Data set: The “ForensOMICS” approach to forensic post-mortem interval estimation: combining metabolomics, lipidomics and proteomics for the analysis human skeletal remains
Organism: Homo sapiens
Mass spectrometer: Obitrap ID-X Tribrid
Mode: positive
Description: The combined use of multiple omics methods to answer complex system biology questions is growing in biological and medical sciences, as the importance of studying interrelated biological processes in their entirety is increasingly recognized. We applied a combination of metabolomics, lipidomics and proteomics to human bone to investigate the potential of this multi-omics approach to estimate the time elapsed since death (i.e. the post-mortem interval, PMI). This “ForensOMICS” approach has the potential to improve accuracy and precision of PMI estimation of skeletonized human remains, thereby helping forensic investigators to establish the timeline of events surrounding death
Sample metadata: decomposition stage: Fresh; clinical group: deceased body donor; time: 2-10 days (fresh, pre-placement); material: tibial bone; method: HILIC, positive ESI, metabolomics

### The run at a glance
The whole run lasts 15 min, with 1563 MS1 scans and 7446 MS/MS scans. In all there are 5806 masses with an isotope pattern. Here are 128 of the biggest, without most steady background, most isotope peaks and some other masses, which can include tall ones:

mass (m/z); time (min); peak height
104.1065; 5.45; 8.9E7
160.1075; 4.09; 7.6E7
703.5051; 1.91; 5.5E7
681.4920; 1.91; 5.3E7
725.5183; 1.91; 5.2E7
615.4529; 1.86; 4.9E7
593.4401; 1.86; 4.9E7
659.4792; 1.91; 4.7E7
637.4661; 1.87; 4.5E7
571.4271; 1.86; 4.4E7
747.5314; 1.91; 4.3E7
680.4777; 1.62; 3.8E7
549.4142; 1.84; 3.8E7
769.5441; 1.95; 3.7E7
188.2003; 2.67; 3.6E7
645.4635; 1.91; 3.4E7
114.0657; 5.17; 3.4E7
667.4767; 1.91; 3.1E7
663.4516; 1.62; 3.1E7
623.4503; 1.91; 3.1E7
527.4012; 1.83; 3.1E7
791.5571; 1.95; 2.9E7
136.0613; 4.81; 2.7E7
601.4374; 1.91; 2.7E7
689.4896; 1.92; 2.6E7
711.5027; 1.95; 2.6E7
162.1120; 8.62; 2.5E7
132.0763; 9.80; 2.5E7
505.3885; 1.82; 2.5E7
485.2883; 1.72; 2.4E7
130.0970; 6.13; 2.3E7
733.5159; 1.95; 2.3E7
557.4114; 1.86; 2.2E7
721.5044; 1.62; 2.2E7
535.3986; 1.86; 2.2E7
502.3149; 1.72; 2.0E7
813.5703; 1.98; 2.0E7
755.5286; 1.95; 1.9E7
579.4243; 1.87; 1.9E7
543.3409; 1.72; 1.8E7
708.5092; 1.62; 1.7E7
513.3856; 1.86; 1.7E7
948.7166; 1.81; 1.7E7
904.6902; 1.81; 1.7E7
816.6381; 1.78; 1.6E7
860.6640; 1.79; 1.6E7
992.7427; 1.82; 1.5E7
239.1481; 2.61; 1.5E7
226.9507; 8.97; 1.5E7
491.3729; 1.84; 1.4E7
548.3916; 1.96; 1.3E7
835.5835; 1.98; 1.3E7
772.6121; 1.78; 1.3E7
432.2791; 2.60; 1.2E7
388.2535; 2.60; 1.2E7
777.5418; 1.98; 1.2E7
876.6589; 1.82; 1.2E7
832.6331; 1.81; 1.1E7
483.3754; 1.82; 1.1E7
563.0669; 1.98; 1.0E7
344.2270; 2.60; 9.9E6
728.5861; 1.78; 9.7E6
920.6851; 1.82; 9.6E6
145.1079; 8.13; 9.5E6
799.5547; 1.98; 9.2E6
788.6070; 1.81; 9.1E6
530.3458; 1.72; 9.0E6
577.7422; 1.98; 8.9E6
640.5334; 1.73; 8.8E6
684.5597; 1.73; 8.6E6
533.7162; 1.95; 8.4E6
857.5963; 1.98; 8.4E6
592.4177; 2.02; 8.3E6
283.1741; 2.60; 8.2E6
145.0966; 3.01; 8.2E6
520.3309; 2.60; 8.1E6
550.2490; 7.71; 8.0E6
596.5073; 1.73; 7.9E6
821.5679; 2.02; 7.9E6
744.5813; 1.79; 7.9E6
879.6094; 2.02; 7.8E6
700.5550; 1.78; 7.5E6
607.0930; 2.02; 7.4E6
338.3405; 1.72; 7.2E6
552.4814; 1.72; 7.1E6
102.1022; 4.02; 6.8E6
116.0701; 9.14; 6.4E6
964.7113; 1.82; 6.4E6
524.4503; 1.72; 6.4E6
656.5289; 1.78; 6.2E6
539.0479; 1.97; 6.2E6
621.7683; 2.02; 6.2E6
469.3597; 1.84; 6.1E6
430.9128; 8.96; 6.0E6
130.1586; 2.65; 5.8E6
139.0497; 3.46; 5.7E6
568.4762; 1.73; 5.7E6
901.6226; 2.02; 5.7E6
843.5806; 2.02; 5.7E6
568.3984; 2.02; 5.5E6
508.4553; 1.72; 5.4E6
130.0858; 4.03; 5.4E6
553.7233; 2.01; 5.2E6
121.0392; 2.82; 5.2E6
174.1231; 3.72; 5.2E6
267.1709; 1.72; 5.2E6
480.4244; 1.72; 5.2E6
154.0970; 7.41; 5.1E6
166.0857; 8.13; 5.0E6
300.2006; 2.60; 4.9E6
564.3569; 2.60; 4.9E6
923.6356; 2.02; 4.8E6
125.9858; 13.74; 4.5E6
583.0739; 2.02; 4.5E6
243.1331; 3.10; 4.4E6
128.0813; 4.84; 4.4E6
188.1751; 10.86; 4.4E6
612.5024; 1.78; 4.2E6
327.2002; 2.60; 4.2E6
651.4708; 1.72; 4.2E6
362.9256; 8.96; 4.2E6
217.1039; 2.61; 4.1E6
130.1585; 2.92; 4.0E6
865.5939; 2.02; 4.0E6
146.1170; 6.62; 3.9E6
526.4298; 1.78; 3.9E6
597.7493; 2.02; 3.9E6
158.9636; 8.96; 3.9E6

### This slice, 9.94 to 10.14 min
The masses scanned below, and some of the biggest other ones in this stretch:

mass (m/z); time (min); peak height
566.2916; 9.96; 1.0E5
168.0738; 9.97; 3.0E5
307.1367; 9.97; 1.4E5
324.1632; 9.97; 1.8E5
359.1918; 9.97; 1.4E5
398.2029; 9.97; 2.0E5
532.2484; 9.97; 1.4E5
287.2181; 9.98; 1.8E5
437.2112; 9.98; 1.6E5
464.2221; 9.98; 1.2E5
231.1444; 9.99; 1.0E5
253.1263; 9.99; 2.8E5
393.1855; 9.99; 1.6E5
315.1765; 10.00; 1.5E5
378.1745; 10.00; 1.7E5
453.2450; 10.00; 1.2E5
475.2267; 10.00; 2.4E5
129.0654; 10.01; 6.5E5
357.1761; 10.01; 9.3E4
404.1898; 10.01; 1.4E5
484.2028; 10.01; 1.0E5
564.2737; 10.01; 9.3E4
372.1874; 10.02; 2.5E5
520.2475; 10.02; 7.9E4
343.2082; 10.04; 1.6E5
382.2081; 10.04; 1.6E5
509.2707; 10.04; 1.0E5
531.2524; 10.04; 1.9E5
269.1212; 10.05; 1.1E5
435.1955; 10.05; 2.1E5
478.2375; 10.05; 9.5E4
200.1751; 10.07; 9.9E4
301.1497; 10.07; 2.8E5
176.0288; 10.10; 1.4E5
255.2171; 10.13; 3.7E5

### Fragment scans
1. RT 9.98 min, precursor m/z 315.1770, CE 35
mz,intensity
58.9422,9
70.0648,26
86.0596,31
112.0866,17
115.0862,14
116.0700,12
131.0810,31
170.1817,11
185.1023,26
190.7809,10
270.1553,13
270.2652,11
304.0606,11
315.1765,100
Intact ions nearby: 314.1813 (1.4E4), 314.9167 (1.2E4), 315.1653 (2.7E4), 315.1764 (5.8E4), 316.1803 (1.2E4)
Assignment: Likely formula C12H22N6O4 ([M+H]+, ion C12H23N6O4+). (p = 0.86).
Structure candidates for C12H22N6O4 [M+H]+, most likely first: N=C(N)NCCCC(NC=O)C(=O)N1CC(O)CC1C(N)=O (in silico) (0.20); not listed (0.80)
Peak assignments: 315.1765 precursor; 270.1553 C11H20N5O3+ (loss of CH3NO); 185.1023 C7H13N4O2+ (loss of C5H10N2O2); 131.0810 C5H11N2O2+ (loss of C7H12N4O2); 116.0700 C5H10NO2+ (loss of C7H13N5O2); 115.0862 C5H11N2O+; 112.0866 C5H10N3+; 86.0596 C4H8NO+; 70.0648 C4H8N+

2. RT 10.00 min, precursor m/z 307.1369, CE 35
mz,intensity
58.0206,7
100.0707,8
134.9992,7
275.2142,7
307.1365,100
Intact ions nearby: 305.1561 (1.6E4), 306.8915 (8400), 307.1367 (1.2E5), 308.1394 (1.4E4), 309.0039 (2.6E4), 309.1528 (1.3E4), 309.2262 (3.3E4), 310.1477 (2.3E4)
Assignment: Ion formula probably C12H20N4NaO4+. This scan alone may not settle the call.

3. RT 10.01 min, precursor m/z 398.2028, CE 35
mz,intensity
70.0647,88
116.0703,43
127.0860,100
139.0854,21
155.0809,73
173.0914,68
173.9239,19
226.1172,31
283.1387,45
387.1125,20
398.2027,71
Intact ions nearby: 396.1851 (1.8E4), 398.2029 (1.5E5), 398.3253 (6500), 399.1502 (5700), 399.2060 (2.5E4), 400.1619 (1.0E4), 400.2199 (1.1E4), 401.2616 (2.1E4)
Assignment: [M+H]+ of C17H27N5O6; probably CC(NC(=O)C1CCCN1C(=O)CN)C(=O)NCC(=O)N1CCCC1C(=O)O or a near isomer. (p = 0.78).
Peak assignments: 398.2027 precursor; 283.1387 C12H19N4O4+ (loss of C5H9NO2); 226.1172 C10H16N3O3+ (loss of C7H12N2O3); 173.0914 C7H13N2O3+; 155.0809 C7H11N2O2+; 139.0854 C7H11N2O+; 127.0860 C6H11N2O+; 116.0703 C5H10NO2+; 70.0647 C4H8N+

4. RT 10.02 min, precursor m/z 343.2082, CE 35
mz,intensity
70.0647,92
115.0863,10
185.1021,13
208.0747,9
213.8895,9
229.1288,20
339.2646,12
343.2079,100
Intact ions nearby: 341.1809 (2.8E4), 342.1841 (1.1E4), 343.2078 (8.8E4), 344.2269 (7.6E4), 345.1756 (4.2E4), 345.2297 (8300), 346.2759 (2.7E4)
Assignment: No confident formula. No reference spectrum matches.

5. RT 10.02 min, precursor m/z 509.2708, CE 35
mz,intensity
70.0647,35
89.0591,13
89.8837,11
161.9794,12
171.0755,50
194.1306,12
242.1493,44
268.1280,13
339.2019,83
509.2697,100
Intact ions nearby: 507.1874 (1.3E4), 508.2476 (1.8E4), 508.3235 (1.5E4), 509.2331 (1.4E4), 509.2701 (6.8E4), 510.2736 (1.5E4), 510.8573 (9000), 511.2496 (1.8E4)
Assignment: No confident formula. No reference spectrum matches.

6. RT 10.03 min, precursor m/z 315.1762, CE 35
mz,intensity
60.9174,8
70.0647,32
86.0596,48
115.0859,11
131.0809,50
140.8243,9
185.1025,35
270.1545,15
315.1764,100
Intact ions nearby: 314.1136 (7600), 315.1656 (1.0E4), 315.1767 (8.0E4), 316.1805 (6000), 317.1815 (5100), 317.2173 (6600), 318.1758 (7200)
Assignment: Likely formula C12H22N6O4 ([M+H]+, ion C12H23N6O4+). (p = 0.89).
Structure candidates for C12H22N6O4 [M+H]+, most likely first: N=C(N)NCCCC(NC=O)C(=O)N1CC(O)CC1C(N)=O (in silico) (0.20); not listed (0.80)
Peak assignments: 315.1764 precursor; 270.1545 C11H20N5O3+ (loss of CH3NO); 185.1025 C7H13N4O2+ (loss of C5H10N2O2); 131.0809 C5H11N2O2+ (loss of C7H12N4O2); 115.0859 C5H11N2O+; 86.0596 C4H8NO+; 70.0647 C4H8N+

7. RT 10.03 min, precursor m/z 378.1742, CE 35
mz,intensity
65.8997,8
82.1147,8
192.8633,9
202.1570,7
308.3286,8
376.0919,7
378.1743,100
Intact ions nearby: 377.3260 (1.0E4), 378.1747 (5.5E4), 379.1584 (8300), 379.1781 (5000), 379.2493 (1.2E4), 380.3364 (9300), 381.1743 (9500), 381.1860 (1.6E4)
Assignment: Ion formula probably C15H25N5NaO5+. This ion alone may not settle the call.

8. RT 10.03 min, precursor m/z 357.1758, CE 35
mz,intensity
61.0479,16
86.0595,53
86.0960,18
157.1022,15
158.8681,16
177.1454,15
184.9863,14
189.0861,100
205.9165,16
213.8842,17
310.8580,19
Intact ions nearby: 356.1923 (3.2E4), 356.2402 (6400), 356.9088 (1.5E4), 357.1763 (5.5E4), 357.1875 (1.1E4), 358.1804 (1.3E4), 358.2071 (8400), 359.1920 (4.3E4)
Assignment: Likely formula C15H24N4O6 ([M+H]+, ion C15H25N4O6+). This scan alone may not settle the call. (p = 0.93).
Structure candidates for C15H24N4O6 [M+H]+, most likely first: CC(NC(=O)C1CCCN1C(=O)CNC(=O)C1CC(O)CN1)C(=O)O (in silico) (0.16); not listed (0.84)
Peak assignments: 189.0861 C7H13N2O4+ (loss of C8H12N2O2); 86.0960 C5H12N+; 86.0595 C4H8NO+

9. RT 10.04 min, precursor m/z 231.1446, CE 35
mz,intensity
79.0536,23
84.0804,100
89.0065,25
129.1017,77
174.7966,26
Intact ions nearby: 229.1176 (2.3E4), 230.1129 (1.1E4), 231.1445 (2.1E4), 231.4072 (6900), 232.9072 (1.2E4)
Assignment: Likely formula C9H18N4O3 ([M+H]+, ion C9H19N4O3+). This scan alone may not settle the call. (p = 0.74).
Peak assignments: 129.1017 C6H13N2O+ (loss of C3H6N2O2); 84.0804 C5H10N+ (loss of C4H9N3O3); 79.0536 C6H7+ (loss of C3H12N4O3)

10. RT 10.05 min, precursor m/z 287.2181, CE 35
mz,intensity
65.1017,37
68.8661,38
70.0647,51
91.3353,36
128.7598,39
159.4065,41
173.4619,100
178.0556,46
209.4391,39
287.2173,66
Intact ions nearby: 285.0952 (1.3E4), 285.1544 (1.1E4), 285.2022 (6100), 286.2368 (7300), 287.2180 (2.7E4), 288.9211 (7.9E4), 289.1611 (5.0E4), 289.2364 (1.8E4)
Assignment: Composition C12H27N6O2+; not identified further. This scan alone may not settle the call. Some main peaks are unassigned, so the spectrum may be mixed.

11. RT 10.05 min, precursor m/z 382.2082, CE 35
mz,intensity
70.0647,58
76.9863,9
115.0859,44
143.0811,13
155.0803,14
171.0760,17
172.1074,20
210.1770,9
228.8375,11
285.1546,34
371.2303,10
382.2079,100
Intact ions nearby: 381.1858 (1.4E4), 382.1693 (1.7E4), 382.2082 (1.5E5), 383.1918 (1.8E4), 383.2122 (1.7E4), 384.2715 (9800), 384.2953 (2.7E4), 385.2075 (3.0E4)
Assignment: Likely formula C17H27N5O5 ([M+H]+, ion C17H28N5O5+). (p = 0.72).
Structure candidates for C17H27N5O5 [M+H]+, most likely first: NC(=O)C1CCCN1C(=O)CNC(=O)C1CC(O)CN1C(=O)C1CCCN1 (in silico) (0.16); not listed (0.84)
Peak assignments: 382.2079 precursor; 285.1546 C12H21N4O4+ (loss of C5H7NO); 172.1074 C7H14N3O2+; 171.0760 C7H11N2O3+; 155.0803 C7H11N2O2+; 143.0811 C6H11N2O2+; 115.0859 C5H11N2O+; 70.0647 C4H8N+

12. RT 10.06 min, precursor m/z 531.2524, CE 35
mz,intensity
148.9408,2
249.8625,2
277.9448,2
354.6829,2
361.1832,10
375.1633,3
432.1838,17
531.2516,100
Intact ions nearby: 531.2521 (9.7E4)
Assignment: No confident formula. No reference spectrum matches.

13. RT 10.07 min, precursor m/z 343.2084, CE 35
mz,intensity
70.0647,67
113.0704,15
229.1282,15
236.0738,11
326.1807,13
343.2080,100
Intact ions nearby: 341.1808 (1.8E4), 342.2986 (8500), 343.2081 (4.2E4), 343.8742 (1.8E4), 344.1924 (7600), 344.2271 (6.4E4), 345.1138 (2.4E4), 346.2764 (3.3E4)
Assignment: Precursor loses NH3 to 326.1807. No confident formula. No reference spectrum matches.

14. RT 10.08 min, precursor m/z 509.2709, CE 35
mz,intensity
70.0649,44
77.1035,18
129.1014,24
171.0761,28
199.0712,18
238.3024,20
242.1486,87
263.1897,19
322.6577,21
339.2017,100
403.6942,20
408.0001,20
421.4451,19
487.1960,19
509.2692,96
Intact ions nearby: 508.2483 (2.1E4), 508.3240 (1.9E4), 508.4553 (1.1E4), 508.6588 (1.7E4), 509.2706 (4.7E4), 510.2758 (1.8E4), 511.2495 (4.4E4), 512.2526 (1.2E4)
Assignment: No confident formula. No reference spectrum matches.

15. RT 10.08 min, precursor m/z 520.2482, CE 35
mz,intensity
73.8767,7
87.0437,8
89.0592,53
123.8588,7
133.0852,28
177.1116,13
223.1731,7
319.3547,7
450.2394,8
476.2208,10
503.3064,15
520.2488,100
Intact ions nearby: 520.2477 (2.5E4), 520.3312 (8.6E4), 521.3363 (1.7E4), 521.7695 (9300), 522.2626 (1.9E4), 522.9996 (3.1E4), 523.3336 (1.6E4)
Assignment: No confident formula. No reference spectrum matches. The spectrum may be mixed.

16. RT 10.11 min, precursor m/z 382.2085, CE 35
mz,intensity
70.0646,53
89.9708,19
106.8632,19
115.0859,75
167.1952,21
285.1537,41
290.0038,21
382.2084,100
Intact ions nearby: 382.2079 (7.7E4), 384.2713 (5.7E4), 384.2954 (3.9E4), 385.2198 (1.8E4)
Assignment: Ion formula probably C17H28N5O5+. This scan alone may not settle the call. (p = 0.73).
Structure candidates for C17H27N5O5 [M+H]+, most likely first: NC(=O)C1CCCN1C(=O)CNC(=O)C1CC(O)CN1C(=O)C1CCCN1 (in silico) (0.10); not listed (0.90)
Peak assignments: 382.2084 precursor; 285.1537 C12H21N4O4+ (loss of C5H7NO); 115.0859 C5H11N2O+; 70.0646 C4H8N+

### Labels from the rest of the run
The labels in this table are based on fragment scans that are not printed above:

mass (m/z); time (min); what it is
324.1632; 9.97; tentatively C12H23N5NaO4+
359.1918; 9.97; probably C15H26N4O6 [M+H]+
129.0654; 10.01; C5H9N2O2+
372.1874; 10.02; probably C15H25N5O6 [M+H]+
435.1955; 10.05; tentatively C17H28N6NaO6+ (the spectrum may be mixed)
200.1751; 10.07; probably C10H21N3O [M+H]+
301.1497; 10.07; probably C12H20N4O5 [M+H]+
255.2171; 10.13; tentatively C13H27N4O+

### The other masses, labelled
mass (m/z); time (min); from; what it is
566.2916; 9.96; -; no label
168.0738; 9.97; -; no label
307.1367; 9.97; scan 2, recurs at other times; tentatively C12H20N4NaO4+ (perhaps background, or a peak's tail)
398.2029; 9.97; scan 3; likely CC(NC(=O)C1CCCN1C(=O)CN)C(=O)NCC(=O)N1CCCC1C(=O)O or an isomer, C17H27N5O6 [M+H]+
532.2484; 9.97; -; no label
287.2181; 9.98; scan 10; probably C12H27N6O2+ (the spectrum may be mixed)
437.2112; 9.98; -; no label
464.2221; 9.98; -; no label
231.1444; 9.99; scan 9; probably C9H18N4O3 [M+H]+
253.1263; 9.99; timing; probably [M+Na]+ of the molecule that gives 231.1444 (C9H18N4O3)
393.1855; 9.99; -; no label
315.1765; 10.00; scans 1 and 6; probably C12H22N6O4 [M+H]+
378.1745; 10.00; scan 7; tentatively C15H25N5NaO5+
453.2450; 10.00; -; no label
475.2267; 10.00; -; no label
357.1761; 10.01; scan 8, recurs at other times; probably C15H24N4O6 [M+H]+ (perhaps background, or a peak's tail)
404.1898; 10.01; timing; probably [M+Na]+ of the molecule that gives 382.2081 (C17H27N5O5)
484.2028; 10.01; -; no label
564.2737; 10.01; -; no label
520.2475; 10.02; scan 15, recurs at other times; no label (perhaps background, or a peak's tail)
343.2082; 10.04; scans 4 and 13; no label
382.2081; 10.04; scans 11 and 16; probably C17H27N5O5 [M+H]+
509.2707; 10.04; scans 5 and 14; no label
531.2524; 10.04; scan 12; no label
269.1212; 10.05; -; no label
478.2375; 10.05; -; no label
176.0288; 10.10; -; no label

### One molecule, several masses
- At 9.99 min, 2 masses probably come from one molecule, C9H18N4O3: 231.1444 [M+H]+ and 253.1263 [M+Na]+.
- At 10.04 min, 2 masses probably come from one molecule, C17H27N5O5: 382.2081 [M+H]+ and 404.1898 [M+Na]+.